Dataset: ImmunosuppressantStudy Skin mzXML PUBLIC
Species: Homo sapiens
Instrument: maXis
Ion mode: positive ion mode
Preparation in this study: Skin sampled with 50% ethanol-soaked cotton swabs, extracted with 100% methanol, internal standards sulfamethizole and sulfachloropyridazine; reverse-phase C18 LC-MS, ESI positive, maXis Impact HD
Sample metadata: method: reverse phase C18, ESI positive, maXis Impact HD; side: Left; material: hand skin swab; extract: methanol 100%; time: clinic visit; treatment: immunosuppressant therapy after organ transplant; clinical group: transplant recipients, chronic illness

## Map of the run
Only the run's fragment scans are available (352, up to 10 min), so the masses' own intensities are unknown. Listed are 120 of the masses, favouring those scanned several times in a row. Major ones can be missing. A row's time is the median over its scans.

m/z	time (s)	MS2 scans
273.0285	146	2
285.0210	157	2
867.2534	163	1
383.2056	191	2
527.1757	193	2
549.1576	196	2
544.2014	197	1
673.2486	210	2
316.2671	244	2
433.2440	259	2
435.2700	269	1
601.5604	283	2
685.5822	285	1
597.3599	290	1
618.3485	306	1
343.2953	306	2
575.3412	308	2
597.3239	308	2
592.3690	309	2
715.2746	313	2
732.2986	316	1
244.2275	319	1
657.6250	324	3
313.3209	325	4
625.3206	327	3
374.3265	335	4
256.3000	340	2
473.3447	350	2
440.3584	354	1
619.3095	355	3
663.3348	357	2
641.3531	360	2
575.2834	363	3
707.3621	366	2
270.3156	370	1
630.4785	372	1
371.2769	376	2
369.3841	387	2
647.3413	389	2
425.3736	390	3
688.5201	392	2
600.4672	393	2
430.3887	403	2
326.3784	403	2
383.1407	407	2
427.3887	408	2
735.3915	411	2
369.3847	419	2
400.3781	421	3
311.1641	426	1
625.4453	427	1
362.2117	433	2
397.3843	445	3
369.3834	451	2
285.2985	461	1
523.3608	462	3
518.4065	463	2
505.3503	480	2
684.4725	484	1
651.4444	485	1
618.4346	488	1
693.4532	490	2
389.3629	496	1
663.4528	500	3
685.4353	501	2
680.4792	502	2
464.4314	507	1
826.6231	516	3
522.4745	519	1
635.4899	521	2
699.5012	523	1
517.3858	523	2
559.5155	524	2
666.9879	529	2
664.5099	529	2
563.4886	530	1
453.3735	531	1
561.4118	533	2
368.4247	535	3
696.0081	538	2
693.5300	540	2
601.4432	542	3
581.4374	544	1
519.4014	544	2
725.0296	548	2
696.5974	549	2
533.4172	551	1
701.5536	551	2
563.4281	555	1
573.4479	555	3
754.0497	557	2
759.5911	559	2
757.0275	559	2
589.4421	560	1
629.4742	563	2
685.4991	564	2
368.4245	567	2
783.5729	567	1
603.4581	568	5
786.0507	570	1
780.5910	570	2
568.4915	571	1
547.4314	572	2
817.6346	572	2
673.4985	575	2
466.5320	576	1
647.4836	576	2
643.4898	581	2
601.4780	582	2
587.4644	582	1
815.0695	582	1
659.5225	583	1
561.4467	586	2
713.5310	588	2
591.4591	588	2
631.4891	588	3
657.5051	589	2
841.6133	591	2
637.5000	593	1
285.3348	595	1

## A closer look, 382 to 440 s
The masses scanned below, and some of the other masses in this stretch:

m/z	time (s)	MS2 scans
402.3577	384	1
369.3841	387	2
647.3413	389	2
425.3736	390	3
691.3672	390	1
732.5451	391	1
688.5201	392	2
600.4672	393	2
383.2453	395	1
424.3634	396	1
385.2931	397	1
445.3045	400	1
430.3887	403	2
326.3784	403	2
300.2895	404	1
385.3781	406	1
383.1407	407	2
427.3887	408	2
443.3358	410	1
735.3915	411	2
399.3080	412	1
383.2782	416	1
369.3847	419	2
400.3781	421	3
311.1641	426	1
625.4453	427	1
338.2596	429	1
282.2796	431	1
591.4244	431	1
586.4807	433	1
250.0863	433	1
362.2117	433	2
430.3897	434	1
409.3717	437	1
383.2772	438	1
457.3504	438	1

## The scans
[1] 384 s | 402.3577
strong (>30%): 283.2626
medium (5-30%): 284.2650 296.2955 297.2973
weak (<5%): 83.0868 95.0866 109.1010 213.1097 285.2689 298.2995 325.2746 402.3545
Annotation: [M]+ of C23H48NO4; a weak lead is 2-hexadecanoyloxyethyl-bis(2-hydroxyethyl)-methylazanium, CCCCCCCCCCCCCCCC(=O)OCC[N+](C)(CCO)CCO or something close to it. (p = 0.67).
Annotated peaks:
  283.2626 = C18H35O2+
  296.2955 = C19H38NO+
  402.3545 = C23H48NO4+ precursor

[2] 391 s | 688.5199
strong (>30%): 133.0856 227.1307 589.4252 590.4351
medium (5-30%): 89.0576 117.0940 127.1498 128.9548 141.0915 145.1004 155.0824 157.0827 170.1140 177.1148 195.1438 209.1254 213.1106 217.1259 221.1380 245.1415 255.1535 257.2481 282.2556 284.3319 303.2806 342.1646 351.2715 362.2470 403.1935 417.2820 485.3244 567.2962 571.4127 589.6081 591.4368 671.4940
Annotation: Ion formula C34H74NO12+; adduct and structure open. This scan alone may not settle the call.

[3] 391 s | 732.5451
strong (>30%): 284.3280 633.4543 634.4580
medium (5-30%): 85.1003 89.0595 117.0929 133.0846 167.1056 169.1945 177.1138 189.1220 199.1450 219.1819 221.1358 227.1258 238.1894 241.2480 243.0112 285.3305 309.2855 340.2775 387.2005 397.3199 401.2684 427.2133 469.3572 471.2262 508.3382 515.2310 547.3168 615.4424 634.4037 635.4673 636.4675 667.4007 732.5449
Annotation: Tentative composition C36H78NO13+. This scan alone may not settle the call.

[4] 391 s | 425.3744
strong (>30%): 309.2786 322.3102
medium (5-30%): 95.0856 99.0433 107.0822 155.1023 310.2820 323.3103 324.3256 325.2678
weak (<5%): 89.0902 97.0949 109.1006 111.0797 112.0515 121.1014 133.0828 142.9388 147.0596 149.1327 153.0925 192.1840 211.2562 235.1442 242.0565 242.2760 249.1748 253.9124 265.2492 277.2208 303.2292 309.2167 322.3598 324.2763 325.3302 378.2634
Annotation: [M+H]+ of C25H48N2O3; a weak lead is CCCCCCCCC=CCCCCCCCC(=O)NCCC[N+](C)(C)CC(=O)[O-] or something close to it. (p = 0.53).
Annotated peaks:
  95.0856 = C7H11+
  99.0433 = C5H7O2+
  107.0822 = C3H11N2O2+
  111.0797 = C7H11O+
  121.1014 = C9H13+
  149.1327 = C11H17+
  309.2786 = C20H37O2+
  322.3102 = C21H40NO+
  324.3256 = C21H42NO+

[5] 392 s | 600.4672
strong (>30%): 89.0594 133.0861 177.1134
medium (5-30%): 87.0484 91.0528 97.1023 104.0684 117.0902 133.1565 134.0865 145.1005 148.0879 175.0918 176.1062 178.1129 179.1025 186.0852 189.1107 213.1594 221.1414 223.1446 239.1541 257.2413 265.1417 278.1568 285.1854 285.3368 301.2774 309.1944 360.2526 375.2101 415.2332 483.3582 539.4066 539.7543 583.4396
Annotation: Ion formula C30H66NO10+; adduct and structure open. This scan alone may not settle the call.

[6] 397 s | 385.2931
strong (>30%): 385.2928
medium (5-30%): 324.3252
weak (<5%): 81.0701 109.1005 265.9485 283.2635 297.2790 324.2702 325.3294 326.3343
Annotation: Tentative composition C20H42NaO5+. Another ion of the same compound would help confirm this.

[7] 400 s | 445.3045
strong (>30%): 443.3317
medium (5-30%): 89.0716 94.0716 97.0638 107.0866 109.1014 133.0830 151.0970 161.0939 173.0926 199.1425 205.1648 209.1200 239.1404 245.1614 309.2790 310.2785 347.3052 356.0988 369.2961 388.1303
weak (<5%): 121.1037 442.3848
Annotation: Small ions: 109.1014 C8H13+, 107.0866 C8H11+, 89.0716 C3H9N2O+.

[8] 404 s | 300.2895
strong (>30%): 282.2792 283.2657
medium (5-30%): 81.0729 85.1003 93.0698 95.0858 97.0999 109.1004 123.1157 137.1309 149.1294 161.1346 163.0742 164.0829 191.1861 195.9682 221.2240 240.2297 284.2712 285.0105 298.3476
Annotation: [M+H]+ of C18H37NO2; a weak lead is Palmitoylethanolamide, CCCCCCCCCCCCCCCC(=O)NCCO or something close to it. This scan alone may not settle the call. (p = 0.67).
Annotated peaks:
  85.1003 = C6H13+
  93.0698 = C7H9+
  95.0858 = C7H11+
  109.1004 = C8H13+
  282.2792 = C18H36NO+

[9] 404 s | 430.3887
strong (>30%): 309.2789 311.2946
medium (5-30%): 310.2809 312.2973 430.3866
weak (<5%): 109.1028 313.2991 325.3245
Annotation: [M]+ of C25H52NO4; a weak lead is bis(2-hydroxyethyl)-methyl-(2-octadecanoyloxyethyl)azanium, CCCCCCCCCCCCCCCCCC(=O)OCC[N+](C)(CCO)CCO or something close to it. This scan alone may not settle the call. (p = 0.56).
Annotated peaks:
  311.2946 = C20H39O2+
  430.3866 = C25H52NO4+ precursor

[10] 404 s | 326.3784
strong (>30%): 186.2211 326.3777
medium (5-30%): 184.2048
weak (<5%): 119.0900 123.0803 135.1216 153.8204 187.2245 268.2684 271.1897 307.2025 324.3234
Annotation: [M]+ of C22H48N; a weak lead is Didecyl-dimethylammonium, CCCCCCCCCC[N+](C)(C)CCCCCCCCCC or something close to it. (p = 0.65). Class: Organonitrogen compounds.
Annotated peaks:
  186.2211 = C12H28N+
  326.3777 = C22H48N+ precursor

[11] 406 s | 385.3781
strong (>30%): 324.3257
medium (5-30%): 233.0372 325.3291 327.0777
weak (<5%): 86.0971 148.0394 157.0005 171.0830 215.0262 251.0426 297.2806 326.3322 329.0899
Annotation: [M+H]+ of C23H48N2O2; a weak lead is N,N-dimethyl-3-(octadecanoylamino)propan-1-amine oxide, CCCCCCCCCCCCCCCCCC(=O)NCCC[N+](C)(C)[O-] or something close to it. This scan alone may not settle the call. (p = 0.52).
Annotated peaks:
  324.3257 = C21H42NO+

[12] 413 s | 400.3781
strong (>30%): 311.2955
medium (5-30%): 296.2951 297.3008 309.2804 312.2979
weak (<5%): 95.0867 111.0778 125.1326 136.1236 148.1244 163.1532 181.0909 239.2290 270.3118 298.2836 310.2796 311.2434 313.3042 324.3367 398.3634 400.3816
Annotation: Tentative composition C24H50NO3+. This scan alone may not settle the call. (p = 0.70).
Annotated peaks:
  296.2951 = C19H38NO+
  311.2955 = C20H39O2+
  400.3816 = C24H50NO3+ precursor

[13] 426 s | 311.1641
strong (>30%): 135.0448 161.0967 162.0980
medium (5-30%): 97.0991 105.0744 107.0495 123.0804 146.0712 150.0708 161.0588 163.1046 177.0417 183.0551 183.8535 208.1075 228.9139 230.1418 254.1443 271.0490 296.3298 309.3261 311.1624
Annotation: [M+H]+ of C20H22O3; a weak lead is Avobenzone, COc1ccc(C(=O)CC(=O)c2ccc(C(C)(C)C)cc2)cc1 or something close to it. (p = 0.60). Class: Linear 1,3-diarylpropanoids.
Annotated peaks:
  107.0495 = C7H7O+
  123.0804 = C8H11O+
  135.0448 = C8H7O2+
  161.0588 = C10H9O2+
  161.0967 = C11H13O+
  311.1624 = C20H23O3+ precursor
Chance of each structure for C20H22O3 [M+H]+:
  Avobenzone, COc1ccc(C(=O)CC(=O)c2ccc(C(C)(C)C)cc2)cc1, p=39%
  1-(4-tert-butylphenyl)-3-(3-methoxyphenyl)propane-1,3-dione, COc1cccc(C(=O)CC(=O)c2ccc(C(C)(C)C)cc2)c1, p=5%
  something else, p=56%

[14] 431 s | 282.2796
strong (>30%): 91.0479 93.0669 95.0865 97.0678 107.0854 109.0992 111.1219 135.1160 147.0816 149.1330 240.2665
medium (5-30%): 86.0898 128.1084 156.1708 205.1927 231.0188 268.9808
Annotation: Tentative composition C18H36NO+.

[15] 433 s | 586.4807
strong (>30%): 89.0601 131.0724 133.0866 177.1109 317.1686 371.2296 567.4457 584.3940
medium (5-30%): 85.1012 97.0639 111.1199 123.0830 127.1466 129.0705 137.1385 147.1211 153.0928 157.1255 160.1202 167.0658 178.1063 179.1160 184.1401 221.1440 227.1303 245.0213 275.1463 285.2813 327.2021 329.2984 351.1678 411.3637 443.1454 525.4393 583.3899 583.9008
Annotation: Small ions: 133.0866 C6H13O3+, 129.0705 C10H9+, 89.0601 C4H9O2+, 85.1012 C6H13+. Possible markers: 133.0866 (polyethylene glycol unit), 89.0601 (polyethylene glycol unit).

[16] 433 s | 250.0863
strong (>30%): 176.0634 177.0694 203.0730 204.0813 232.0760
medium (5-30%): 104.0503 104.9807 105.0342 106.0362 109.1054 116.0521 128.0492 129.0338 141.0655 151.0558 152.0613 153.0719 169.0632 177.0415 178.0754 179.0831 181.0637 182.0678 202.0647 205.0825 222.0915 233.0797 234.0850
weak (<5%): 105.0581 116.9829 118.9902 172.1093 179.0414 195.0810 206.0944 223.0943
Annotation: Likely 2-Cyano-3,3-diphenylacrylic acid, N#CC(C(=O)O)=C(c1ccccc1)c1ccccc1 (C16H11NO2, [M+H]+). (p = 0.89). Class: Benzene and substituted derivatives.
Annotated peaks:
  104.0503 = C7H6N+
  105.0342 = C7H5O+
  128.0492 = C9H6N+
  129.0338 = C9H5O+
  177.0694 = C14H9+
  181.0637 = C13H9O+
  195.0810 = C14H11O+
  202.0647 = C15H8N+
  203.0730 = C15H9N+•
  204.0813 = C15H10N+
  222.0915 = C15H12NO+
  232.0760 = C16H10NO+
Chance of each structure for C16H11NO2 [M+H]+:
  2-Cyano-3,3-diphenylacrylic acid, N#CC(C(=O)O)=C(c1ccccc1)c1ccccc1, p=89%
  something else, p=11%

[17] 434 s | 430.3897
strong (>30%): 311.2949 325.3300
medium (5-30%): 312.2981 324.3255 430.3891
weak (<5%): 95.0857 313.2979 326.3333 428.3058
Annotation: [M]+ of C25H52NO4; a weak lead is bis(2-hydroxyethyl)-methyl-(2-octadecanoyloxyethyl)azanium, CCCCCCCCCCCCCCCCCC(=O)OCC[N+](C)(CCO)CCO or something close to it. (p = 0.57).
Annotated peaks:
  311.2949 = C20H39O2+
  324.3255 = C21H42NO+
  430.3891 = C25H52NO4+ precursor

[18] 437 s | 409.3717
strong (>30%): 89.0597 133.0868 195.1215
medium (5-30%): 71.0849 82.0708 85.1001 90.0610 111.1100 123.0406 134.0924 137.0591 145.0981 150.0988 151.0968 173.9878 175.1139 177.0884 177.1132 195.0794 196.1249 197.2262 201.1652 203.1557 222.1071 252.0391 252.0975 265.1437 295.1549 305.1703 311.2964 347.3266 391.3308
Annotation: Small ions: 133.0868 C6H13O3+, 89.0597 C4H9O2+, 71.0849 C5H11+. Possible markers: 133.0868 (polyethylene glycol unit), 89.0597 (polyethylene glycol unit).

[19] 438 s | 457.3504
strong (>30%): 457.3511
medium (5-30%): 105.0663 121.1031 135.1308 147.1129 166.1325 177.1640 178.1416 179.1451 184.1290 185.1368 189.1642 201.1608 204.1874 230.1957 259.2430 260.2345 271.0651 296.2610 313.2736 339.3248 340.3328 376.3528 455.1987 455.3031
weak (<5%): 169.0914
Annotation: Tentative composition C24H50NaO6+. Another ion of the same compound would help confirm this.

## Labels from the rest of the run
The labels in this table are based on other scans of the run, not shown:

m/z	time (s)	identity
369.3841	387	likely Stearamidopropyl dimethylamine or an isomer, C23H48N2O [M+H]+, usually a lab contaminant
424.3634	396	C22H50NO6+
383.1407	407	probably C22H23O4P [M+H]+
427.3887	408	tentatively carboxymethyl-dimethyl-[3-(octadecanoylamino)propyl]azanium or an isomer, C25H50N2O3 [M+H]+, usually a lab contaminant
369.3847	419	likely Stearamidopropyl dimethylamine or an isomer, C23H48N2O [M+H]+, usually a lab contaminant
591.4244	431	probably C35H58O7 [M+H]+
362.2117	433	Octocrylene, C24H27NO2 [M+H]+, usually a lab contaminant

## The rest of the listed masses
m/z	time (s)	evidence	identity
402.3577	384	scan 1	tentatively 2-hexadecanoyloxyethyl-bis(2-hydroxyethyl)-methylazanium or an isomer, C23H48NO4 [M]+, usually a lab contaminant
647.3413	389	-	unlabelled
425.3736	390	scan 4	tentatively CCCCCCCCC=CCCCCCCCC(=O)NCCC[N+](C)(C)CC(=O)[O-] or an isomer, C25H48N2O3 [M+H]+, usually a lab contaminant
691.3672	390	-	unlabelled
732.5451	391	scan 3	tentatively C36H78NO13+
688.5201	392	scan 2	probably C34H74NO12+
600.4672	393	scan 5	probably C30H66NO10+
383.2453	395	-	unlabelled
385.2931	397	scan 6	tentatively C20H42NaO5+
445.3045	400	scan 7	unlabelled
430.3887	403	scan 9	tentatively bis(2-hydroxyethyl)-methyl-(2-octadecanoyloxyethyl)azanium or an isomer, C25H52NO4 [M]+, usually a lab contaminant
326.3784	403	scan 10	tentatively Didecyl-dimethylammonium or an isomer, C22H48N [M]+, usually a lab contaminant
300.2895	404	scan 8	tentatively Palmitoylethanolamide or an isomer, C18H37NO2 [M+H]+
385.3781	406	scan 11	tentatively N,N-dimethyl-3-(octadecanoylamino)propan-1-amine oxide or an isomer, C23H48N2O2 [M+H]+, usually a lab contaminant
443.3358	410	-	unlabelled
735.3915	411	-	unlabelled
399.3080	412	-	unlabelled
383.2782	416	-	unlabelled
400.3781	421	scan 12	tentatively C24H50NO3+
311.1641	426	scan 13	tentatively Avobenzone or an isomer, C20H22O3 [M+H]+
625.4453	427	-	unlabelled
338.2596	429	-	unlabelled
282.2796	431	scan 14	tentatively C18H36NO+
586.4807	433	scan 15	unlabelled
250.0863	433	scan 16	likely 2-Cyano-3,3-diphenylacrylic acid, C16H11NO2 [M+H]+
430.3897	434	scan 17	tentatively bis(2-hydroxyethyl)-methyl-(2-octadecanoyloxyethyl)azanium or an isomer, C25H52NO4 [M]+, usually a lab contaminant
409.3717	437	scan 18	unlabelled
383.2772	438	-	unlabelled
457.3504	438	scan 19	tentatively C24H50NaO6+